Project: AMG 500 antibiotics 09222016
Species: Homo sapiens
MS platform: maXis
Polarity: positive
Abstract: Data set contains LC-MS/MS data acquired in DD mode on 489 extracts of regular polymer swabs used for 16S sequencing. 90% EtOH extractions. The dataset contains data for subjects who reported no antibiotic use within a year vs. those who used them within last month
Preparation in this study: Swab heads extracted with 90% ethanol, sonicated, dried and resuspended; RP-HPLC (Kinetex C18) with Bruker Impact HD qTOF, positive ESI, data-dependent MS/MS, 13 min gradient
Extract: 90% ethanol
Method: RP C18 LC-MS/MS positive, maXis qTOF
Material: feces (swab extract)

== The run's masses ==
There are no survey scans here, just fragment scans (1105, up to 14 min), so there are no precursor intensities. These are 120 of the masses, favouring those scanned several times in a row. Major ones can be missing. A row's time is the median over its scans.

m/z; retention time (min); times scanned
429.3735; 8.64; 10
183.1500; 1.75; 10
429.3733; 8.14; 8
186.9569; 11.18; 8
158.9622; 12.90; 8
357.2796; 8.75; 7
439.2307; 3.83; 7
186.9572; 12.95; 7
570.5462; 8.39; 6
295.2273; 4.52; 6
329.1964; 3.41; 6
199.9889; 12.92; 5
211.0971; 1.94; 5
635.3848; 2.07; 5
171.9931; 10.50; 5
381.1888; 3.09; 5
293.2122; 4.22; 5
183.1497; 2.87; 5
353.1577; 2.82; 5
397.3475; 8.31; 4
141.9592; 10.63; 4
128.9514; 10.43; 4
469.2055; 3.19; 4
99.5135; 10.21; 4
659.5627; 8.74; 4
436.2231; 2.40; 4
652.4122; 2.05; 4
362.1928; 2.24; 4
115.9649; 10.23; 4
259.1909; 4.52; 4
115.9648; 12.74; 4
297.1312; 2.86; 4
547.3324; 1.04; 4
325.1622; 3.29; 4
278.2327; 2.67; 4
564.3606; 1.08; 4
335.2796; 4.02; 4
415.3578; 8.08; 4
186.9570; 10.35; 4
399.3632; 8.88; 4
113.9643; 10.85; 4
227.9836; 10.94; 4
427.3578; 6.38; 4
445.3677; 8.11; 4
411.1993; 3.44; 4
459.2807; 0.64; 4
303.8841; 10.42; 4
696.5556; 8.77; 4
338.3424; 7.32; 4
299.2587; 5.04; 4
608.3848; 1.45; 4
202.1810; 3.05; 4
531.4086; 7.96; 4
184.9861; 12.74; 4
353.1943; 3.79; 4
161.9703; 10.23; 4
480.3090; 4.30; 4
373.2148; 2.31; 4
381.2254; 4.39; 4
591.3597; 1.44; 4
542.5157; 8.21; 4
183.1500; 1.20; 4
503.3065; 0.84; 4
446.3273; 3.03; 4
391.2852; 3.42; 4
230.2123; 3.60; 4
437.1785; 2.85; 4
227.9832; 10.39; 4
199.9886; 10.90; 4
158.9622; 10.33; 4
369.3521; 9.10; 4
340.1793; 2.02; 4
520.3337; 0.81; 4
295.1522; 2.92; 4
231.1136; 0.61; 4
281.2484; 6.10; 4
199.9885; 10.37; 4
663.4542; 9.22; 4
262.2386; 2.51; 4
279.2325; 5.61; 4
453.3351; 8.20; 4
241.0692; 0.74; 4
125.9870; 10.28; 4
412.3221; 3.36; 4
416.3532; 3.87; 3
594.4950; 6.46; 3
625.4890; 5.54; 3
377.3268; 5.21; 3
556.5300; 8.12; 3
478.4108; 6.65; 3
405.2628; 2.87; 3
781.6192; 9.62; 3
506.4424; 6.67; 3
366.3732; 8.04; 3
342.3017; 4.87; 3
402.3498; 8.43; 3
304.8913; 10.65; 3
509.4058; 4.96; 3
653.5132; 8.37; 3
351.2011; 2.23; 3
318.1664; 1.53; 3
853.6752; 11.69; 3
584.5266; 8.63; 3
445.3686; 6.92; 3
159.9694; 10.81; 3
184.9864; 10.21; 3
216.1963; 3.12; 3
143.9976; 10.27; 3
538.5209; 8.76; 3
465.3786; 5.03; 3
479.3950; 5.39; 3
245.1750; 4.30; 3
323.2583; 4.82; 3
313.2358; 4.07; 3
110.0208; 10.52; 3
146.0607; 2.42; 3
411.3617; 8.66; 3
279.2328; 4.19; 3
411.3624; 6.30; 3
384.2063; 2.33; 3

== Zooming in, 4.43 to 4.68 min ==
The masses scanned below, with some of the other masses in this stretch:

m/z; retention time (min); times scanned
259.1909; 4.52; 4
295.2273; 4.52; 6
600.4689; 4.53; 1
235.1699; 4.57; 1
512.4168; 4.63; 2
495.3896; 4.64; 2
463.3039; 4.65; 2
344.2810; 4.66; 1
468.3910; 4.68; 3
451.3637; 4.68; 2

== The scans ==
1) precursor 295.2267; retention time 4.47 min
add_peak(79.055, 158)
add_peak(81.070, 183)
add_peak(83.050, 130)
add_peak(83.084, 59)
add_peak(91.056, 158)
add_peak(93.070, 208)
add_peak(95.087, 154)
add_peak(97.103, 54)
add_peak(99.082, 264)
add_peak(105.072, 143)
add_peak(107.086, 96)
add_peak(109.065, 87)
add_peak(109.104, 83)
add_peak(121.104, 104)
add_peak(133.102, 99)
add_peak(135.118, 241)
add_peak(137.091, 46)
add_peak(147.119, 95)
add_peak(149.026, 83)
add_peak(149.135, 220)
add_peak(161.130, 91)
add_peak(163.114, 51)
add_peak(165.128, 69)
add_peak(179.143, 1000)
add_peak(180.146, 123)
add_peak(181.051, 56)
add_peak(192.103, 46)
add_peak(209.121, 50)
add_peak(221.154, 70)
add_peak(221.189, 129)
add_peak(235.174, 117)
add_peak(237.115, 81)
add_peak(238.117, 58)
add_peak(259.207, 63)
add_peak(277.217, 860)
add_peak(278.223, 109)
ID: Tentatively the lipid FA 18:3;O (C18H30O3, [M+H]+). Estimated probability 0.51.
Peak assignments:
m/z 277.217 C18H29O2+ loss of H2O
m/z 259.207 C18H27O+ loss of 2 H2O
m/z 221.154 C14H21O2+ loss of C4H10O
m/z 179.143 C12H19O+ loss of C6H12O2
m/z 165.128 C11H17O+ loss of C7H14O2
m/z 135.118 C10H15+ loss of C8H16O3
m/z 133.102 C10H13+ loss of C8H18O3
m/z 109.065 C7H9O+ loss of C11H22O2
m/z 107.086 C8H11+ loss of C10H20O3
m/z 99.082 C6H11O+ loss of C12H20O2
m/z 93.070 C7H9+
m/z 83.050 C5H7O+
m/z 81.070 C6H9+
m/z 79.055 C6H7+

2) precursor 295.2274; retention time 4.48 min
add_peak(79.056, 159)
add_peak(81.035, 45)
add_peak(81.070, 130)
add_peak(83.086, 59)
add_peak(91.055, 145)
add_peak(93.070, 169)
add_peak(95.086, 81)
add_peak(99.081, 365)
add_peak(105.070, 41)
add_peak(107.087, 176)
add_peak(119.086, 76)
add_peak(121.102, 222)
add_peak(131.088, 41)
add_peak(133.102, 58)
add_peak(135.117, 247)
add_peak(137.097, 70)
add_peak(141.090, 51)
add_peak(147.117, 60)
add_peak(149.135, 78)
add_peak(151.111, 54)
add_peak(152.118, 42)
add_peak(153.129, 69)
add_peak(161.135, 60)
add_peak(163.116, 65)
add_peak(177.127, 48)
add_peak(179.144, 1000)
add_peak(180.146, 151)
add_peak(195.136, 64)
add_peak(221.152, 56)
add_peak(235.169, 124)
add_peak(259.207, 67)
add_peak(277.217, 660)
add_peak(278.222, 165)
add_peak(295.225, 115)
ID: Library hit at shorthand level: FA 18:3;O | C18H30O3 | [M+H]+. Compound class: fatty acid.
Peak assignments:
m/z 295.225 C18H31O3+ precursor
m/z 277.217 C18H29O2+ loss of H2O
m/z 259.207 C18H27O+ loss of 2 H2O
m/z 179.144 C12H19O+ loss of C6H12O2
m/z 147.117 C11H15+ loss of C7H16O3
m/z 137.097 C9H13O+ loss of C9H18O2
m/z 135.117 C10H15+ loss of C8H16O3
m/z 133.102 C10H13+ loss of C8H18O3
m/z 121.102 C9H13+ loss of C9H18O3
m/z 119.086 C9H11+ loss of C9H20O3
m/z 107.087 C8H11+ loss of C10H20O3
m/z 105.070 C8H9+ loss of C10H22O3
m/z 99.081 C6H11O+ loss of C12H20O2
m/z 95.086 C7H11+
m/z 93.070 C7H9+
m/z 91.055 C7H7+
m/z 83.086 C6H11+
m/z 81.070 C6H9+
m/z 79.056 C6H7+

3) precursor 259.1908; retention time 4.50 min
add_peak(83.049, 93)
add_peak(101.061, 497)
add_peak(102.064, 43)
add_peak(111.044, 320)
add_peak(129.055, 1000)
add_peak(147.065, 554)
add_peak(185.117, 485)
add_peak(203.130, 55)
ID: [M+H]+ of dibutyladipate (C14H26O4); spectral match. CCCCOC(=O)CCCCC(=O)OCCCC. Compound class: Lipids and lipid-like molecules > Fatty Acyls.
Peak assignments:
m/z 203.130 C10H19O4+ from *OC(=O)CCCCC(=O)OCCCC
m/z 185.117 C10H17O3+ from *C(=O)CCCCC(=O)OCCCC
m/z 147.065 C6H11O4+ loss of C8H16
m/z 129.055 C6H9O3+ loss of C8H18O
m/z 111.044 C6H7O2+
m/z 101.061 C5H9O2+ from *C(=O)OCCCC
m/z 83.049 C5H7O+ loss of C9H20O3

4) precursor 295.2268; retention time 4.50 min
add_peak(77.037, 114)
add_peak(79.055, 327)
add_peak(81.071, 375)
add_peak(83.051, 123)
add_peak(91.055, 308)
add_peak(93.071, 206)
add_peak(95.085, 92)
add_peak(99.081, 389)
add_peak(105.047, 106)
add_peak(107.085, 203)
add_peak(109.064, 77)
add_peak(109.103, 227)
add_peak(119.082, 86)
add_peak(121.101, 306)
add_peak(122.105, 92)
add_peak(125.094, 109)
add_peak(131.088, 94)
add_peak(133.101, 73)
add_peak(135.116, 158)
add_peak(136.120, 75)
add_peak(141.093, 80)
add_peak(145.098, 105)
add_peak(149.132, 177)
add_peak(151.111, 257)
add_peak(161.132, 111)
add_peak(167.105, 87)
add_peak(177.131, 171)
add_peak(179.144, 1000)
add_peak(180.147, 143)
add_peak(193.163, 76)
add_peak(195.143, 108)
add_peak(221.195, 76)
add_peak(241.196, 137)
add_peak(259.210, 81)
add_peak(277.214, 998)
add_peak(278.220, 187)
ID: The ion is C18H31O3+. A better scan would help confirm this. Estimated probability 0.98.
Peak assignments:
m/z 241.196 C18H25+ loss of 3 H2O
m/z 179.144 C12H19O+ loss of C6H12O2
m/z 141.093 C8H13O2+ loss of C10H18O
m/z 121.101 C9H13+ loss of C9H18O3
m/z 107.085 C8H11+ loss of C10H20O3
m/z 99.081 C6H11O+ loss of C12H20O2
m/z 93.071 C7H9+
m/z 91.055 C7H7+
m/z 81.071 C6H9+
m/z 79.055 C6H7+

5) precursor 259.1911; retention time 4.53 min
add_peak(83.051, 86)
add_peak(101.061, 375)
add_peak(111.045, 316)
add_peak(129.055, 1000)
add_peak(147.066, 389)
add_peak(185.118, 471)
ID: Neutral formula C14H26O4 ([M+H]+); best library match dibutyladipate, SMILES CCCCOC(=O)CCCCC(=O)OCCCC. Class: Fatty Acyls.
Peak assignments:
m/z 185.118 C10H17O3+ from *C(=O)CCCCC(=O)OCCCC
m/z 147.066 C6H11O4+ loss of C8H16
m/z 129.055 C6H9O3+ loss of C8H18O
m/z 111.045 C6H7O2+
m/z 101.061 C5H9O2+ from *C(=O)OCCCC

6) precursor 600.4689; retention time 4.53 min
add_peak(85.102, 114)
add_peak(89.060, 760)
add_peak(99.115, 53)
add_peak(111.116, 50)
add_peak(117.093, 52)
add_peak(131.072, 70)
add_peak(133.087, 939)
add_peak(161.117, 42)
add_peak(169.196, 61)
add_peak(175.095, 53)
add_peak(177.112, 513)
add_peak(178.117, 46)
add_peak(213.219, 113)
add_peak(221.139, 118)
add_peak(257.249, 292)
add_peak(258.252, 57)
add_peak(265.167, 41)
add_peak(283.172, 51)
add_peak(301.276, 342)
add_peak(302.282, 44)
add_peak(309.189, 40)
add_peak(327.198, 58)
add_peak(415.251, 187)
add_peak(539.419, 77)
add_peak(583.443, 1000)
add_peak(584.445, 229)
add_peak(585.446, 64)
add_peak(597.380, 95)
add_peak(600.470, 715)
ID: Tentatively Polidocanol, CCCCCCCCCCCCOCCOCCOCCOCCOCCOCCOCCOCCOCCO or a related isomer (C30H62O10, [M+NH4]+). Estimated probability 0.57. Class: Organooxygen compounds.
Peak assignments:
m/z 600.470 C30H66NO10+ precursor
m/z 583.443 C30H63O10+ loss of NH3
m/z 539.419 C28H59O9+ loss of C2H7NO
m/z 301.276 C18H37O3+
m/z 283.172 C19H23O2+
m/z 265.167 C12H25O6+
m/z 257.249 C16H33O2+
m/z 221.139 C10H21O5+
m/z 177.112 C8H17O4+
m/z 169.196 C12H25+
m/z 161.117 C8H17O3+
m/z 133.087 C6H13O3+
m/z 131.072 C6H11O3+
m/z 89.060 C4H9O2+
m/z 85.102 C6H13+

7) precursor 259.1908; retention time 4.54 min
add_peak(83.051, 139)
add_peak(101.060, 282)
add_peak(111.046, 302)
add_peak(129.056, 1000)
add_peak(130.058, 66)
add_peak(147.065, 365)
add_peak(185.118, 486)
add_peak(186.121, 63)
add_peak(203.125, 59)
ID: C14H27O4+; most likely C14H26O4 as [M+H]+. No structure assigned. A better scan would help confirm this. Estimated probability 0.91.
Possible structures for C14H26O4 [M+H]+ (probability):
Diisobutyl adipate, CC(C)COC(=O)CCCCC(=O)OCC(C)C 27%
dibutyladipate, CCCCOC(=O)CCCCC(=O)OCCCC 7%
Mono(2-ethylhexyl) adipate, CCCCC(CC)COC(=O)CCCCC(=O)O 4%
other 62%
Peak assignments:
m/z 185.118 C10H17O3+ loss of C4H10O
m/z 129.056 C6H9O3+ loss of C8H18O
m/z 111.046 C6H7O2+
m/z 101.060 C5H9O2+ loss of C9H18O2

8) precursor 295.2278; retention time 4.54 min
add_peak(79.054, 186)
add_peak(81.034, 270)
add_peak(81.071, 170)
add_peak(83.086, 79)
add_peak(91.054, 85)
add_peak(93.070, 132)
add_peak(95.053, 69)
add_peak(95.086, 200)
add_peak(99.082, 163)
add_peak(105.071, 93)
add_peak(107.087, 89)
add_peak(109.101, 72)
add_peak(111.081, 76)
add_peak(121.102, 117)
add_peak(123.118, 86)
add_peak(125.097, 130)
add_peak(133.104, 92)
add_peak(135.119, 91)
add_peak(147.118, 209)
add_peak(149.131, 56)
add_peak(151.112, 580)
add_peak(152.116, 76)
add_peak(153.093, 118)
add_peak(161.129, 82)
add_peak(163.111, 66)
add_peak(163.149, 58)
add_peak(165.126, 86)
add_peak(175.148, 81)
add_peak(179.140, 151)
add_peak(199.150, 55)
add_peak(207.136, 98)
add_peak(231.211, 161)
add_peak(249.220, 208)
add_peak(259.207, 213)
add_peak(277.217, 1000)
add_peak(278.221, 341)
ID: Probably FA 18:3;O, C18H30O3, as [M+H]+. Estimated probability 0.73.
Peak assignments:
m/z 277.217 C18H29O2+ loss of H2O
m/z 259.207 C18H27O+ loss of 2 H2O
m/z 163.149 C12H19+ loss of C6H12O3
m/z 153.093 C9H13O2+ loss of C9H18O
m/z 151.112 C10H15O+ loss of C8H16O2
m/z 147.118 C11H15+ loss of C7H16O3
m/z 125.097 C8H13O+ loss of C10H18O2
m/z 123.118 C9H15+ loss of C9H16O3
m/z 121.102 C9H13+ loss of C9H18O3
m/z 111.081 C7H11O+ loss of C11H20O2
m/z 107.087 C8H11+ loss of C10H20O3
m/z 105.071 C8H9+ loss of C10H22O3
m/z 99.082 C6H11O+ loss of C12H20O2
m/z 95.086 C7H11+
m/z 93.070 C7H9+
m/z 91.054 C7H7+
m/z 83.086 C6H11+
m/z 81.034 C5H5O+
m/z 79.054 C6H7+

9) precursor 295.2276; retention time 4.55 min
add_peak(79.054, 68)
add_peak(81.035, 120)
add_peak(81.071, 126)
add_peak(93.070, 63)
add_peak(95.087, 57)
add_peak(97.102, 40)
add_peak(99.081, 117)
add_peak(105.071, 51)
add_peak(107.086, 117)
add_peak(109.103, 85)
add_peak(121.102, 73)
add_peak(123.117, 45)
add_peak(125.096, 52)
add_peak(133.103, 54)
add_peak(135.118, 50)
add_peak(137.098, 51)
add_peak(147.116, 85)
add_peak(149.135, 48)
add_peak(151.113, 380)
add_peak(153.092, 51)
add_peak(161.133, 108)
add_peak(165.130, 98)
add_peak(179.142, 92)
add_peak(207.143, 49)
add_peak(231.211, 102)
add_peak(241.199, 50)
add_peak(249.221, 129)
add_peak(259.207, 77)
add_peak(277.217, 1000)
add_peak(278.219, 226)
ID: Probably FA 18:3;O, C18H30O3, as [M+H]+. Estimated probability 0.74.
Peak assignments:
m/z 277.217 C18H29O2+ loss of H2O
m/z 259.207 C18H27O+ loss of 2 H2O
m/z 231.211 C17H27+ loss of CH2O2 + H2O
m/z 161.133 C12H17+ loss of C6H14O3
m/z 153.092 C9H13O2+ loss of C9H18O
m/z 151.113 C10H15O+ loss of C8H16O2
m/z 137.098 C9H13O+ loss of C9H18O2
m/z 135.118 C10H15+ loss of C8H16O3
m/z 133.103 C10H13+ loss of C8H18O3
m/z 125.096 C8H13O+ loss of C10H18O2
m/z 123.117 C9H15+ loss of C9H16O3
m/z 121.102 C9H13+ loss of C9H18O3
m/z 109.103 C8H13+ loss of C10H18O3
m/z 107.086 C8H11+ loss of C10H20O3
m/z 105.071 C8H9+ loss of C10H22O3
m/z 99.081 C6H11O+ loss of C12H20O2
m/z 97.102 C7H13+ loss of C11H18O3
m/z 93.070 C7H9+
m/z 81.071 C6H9+
m/z 81.035 C5H5O+
m/z 79.054 C6H7+

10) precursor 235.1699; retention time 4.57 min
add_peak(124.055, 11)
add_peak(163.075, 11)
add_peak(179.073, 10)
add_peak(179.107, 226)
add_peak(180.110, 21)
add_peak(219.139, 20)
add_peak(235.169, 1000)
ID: C15H23O2+; most likely C15H22O2 as [M+H]+. No structure assigned. A better scan would help confirm this. Estimated probability 0.90.
Peak assignments:
m/z 235.169 C15H23O2+ precursor
m/z 219.139 C14H19O2+ loss of CH4
m/z 179.107 C11H15O2+ loss of C4H8

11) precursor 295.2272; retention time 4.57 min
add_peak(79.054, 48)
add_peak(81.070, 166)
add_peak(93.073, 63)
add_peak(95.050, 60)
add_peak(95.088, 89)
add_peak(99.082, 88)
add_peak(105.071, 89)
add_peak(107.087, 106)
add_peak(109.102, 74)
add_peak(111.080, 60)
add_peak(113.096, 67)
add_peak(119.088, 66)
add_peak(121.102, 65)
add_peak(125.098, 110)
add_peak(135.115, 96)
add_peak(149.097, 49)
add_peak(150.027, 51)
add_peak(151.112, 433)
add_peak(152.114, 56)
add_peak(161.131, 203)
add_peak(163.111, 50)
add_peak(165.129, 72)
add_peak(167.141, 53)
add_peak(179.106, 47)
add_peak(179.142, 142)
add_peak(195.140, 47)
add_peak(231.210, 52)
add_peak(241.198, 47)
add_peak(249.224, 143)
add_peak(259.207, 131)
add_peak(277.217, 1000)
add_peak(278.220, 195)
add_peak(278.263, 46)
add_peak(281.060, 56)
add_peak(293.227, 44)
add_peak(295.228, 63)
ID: The ion is C18H31O3+. Estimated probability 1.00.
Peak assignments:
m/z 295.228 C18H31O3+ precursor
m/z 277.217 C18H29O2+ loss of H2O
m/z 259.207 C18H27O+ loss of 2 H2O
m/z 151.112 C10H15O+ loss of C8H16O2
m/z 149.097 C10H13O+ loss of C8H18O2
m/z 121.102 C9H13+ loss of C9H18O3
m/z 113.096 C7H13O+ loss of C11H18O2
m/z 109.102 C8H13+ loss of C10H18O3
m/z 105.071 C8H9+ loss of C10H22O3
m/z 99.082 C6H11O+ loss of C12H20O2
m/z 95.050 C6H7O+
m/z 81.070 C6H9+
m/z 79.054 C6H7+

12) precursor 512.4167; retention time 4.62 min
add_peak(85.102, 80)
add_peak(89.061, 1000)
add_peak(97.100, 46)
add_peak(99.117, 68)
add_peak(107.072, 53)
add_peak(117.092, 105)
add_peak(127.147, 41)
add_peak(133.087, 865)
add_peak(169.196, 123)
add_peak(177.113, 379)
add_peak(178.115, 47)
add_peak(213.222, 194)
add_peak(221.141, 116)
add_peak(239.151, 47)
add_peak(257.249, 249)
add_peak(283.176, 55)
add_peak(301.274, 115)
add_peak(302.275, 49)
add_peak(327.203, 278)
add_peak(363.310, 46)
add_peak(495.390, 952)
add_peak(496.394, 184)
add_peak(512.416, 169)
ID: Tentatively Dodecylheptaglycol, CCCCCCCCCCCCOCCOCCOCCOCCOCCOCCOCCO or a related isomer (C26H54O8, [M+NH4]+). Estimated probability 0.68.
Peak assignments:
m/z 512.416 C26H58NO8+ precursor
m/z 495.390 C26H55O8+ loss of NH3
m/z 327.203 C14H31O8+ loss of C12H27N
m/z 283.176 C12H27O7+
m/z 257.249 C16H33O2+
m/z 239.151 C10H23O6+
m/z 221.141 C13H19NO2+•
m/z 213.222 C14H29O+
m/z 177.113 C8H17O4+
m/z 169.196 C12H25+
m/z 133.087 C6H13O3+
m/z 117.092 C6H13O2+
m/z 99.117 C7H15+
m/z 89.061 C4H9O2+
m/z 85.102 C6H13+

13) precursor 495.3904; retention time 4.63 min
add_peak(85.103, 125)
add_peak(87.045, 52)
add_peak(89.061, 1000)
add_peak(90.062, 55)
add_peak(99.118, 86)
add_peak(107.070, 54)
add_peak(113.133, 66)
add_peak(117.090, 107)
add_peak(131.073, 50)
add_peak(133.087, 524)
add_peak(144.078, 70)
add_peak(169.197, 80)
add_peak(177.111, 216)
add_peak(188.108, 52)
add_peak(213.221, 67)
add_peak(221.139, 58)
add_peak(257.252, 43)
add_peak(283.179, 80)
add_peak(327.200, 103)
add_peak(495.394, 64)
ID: Comes out with scan 12, and the two masses fit one molecule, C26H54O8, as [M+NH4]+ there and [M+H]+ here. So this ion is probably C26H55O8+.
Possible structures for C26H54O8 [M+H]+ (probability):
Dodecylheptaglycol, CCCCCCCCCCCCOCCOCCOCCOCCOCCOCCOCCO 23%
other 77%
Peak assignments:
m/z 495.394 C26H55O8+ precursor
m/z 221.139 C10H21O5+
m/z 169.197 C12H25+
m/z 133.087 C6H13O3+
m/z 113.133 C8H17+
m/z 107.070 C4H11O3+
m/z 99.118 C7H15+
m/z 89.061 C4H9O2+
m/z 87.045 C4H7O2+

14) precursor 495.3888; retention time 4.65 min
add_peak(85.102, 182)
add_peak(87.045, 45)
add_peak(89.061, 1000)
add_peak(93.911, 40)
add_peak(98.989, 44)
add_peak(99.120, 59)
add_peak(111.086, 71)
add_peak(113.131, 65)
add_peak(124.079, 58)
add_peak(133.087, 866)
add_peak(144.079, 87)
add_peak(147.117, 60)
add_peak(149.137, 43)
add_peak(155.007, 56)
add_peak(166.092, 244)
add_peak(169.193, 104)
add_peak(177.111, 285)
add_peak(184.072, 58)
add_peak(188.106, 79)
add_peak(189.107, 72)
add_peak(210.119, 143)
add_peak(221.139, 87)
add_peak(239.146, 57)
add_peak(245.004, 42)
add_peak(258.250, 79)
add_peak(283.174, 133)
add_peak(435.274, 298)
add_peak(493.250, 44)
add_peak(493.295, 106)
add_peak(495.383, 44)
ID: Comes out with scan 12, and the two masses fit one molecule, C26H54O8, as [M+NH4]+ there and [M+H]+ here. That would make the ion C26H55O8+.
Possible structures for C26H54O8 [M+H]+ (probability):
Dodecylheptaglycol, CCCCCCCCCCCCOCCOCCOCCOCCOCCOCCOCCO 44%
other 56%
Peak assignments:
m/z 221.139 C10H21O5+
m/z 147.117 C11H15+
m/z 133.087 C6H13O3+
m/z 89.061 C4H9O2+
m/z 87.045 C4H7O2+
m/z 85.102 C6H13+

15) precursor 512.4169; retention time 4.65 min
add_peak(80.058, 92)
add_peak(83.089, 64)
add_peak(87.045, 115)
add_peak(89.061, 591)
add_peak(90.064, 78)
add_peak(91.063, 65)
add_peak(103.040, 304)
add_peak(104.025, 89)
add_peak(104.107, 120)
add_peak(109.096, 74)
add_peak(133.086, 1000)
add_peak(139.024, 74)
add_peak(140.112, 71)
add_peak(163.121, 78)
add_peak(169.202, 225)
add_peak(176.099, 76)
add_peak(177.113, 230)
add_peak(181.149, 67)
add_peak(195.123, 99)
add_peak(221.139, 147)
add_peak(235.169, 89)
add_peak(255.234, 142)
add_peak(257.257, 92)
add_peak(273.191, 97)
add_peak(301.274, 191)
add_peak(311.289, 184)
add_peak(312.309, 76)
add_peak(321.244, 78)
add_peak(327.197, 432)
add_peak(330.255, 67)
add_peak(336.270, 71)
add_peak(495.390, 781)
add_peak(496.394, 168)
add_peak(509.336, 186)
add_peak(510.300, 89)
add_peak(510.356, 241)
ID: C26H58NO8+; most likely C26H54O8 as [M+NH4]+. No structure assigned. Estimated probability 0.74.
Possible structures for C26H54O8 [M+NH4]+ (probability):
Dodecylheptaglycol, CCCCCCCCCCCCOCCOCCOCCOCCOCCOCCOCCO 39%
other 61%
Peak assignments:
m/z 495.390 C26H55O8+ loss of NH3
m/z 255.234 C16H31O2+
m/z 221.139 C10H21O5+
m/z 195.123 C8H19O5+
m/z 177.113 C8H17O4+
m/z 139.024 C3H7O6+
m/z 133.086 C6H13O3+
m/z 103.040 C4H7O3+
m/z 89.061 C4H9O2+
m/z 87.045 C4H7O2+

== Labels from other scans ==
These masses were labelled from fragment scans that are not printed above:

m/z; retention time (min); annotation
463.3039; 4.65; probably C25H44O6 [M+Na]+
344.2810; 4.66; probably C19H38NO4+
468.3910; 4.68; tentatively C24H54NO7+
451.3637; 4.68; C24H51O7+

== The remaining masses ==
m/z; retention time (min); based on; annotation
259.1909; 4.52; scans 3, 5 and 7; putatively dibutyladipate, C14H26O4 [M+H]+, usually a lab contaminant
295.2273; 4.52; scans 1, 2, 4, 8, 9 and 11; putatively FA 18:3;O, C18H30O3 [M+H]+
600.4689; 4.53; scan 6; tentatively Polidocanol or an isomer, C30H62O10 [M+NH4]+, usually a lab contaminant
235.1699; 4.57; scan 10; probably C15H22O2 [M+H]+
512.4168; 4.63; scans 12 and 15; tentatively Dodecylheptaglycol or an isomer, C26H54O8 [M+NH4]+, usually a lab contaminant
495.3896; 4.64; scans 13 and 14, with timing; probably [M+H]+ of the molecule that gives 512.4168 (tentatively Dodecylheptaglycol or an isomer), usually a lab contaminant

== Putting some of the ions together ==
- At 4.63 min, 2 masses probably come from one molecule, tentatively Dodecylheptaglycol or an isomer (C26H54O8), usually a lab contaminant: 512.4168 [M+NH4]+ and 495.3896 [M+H]+.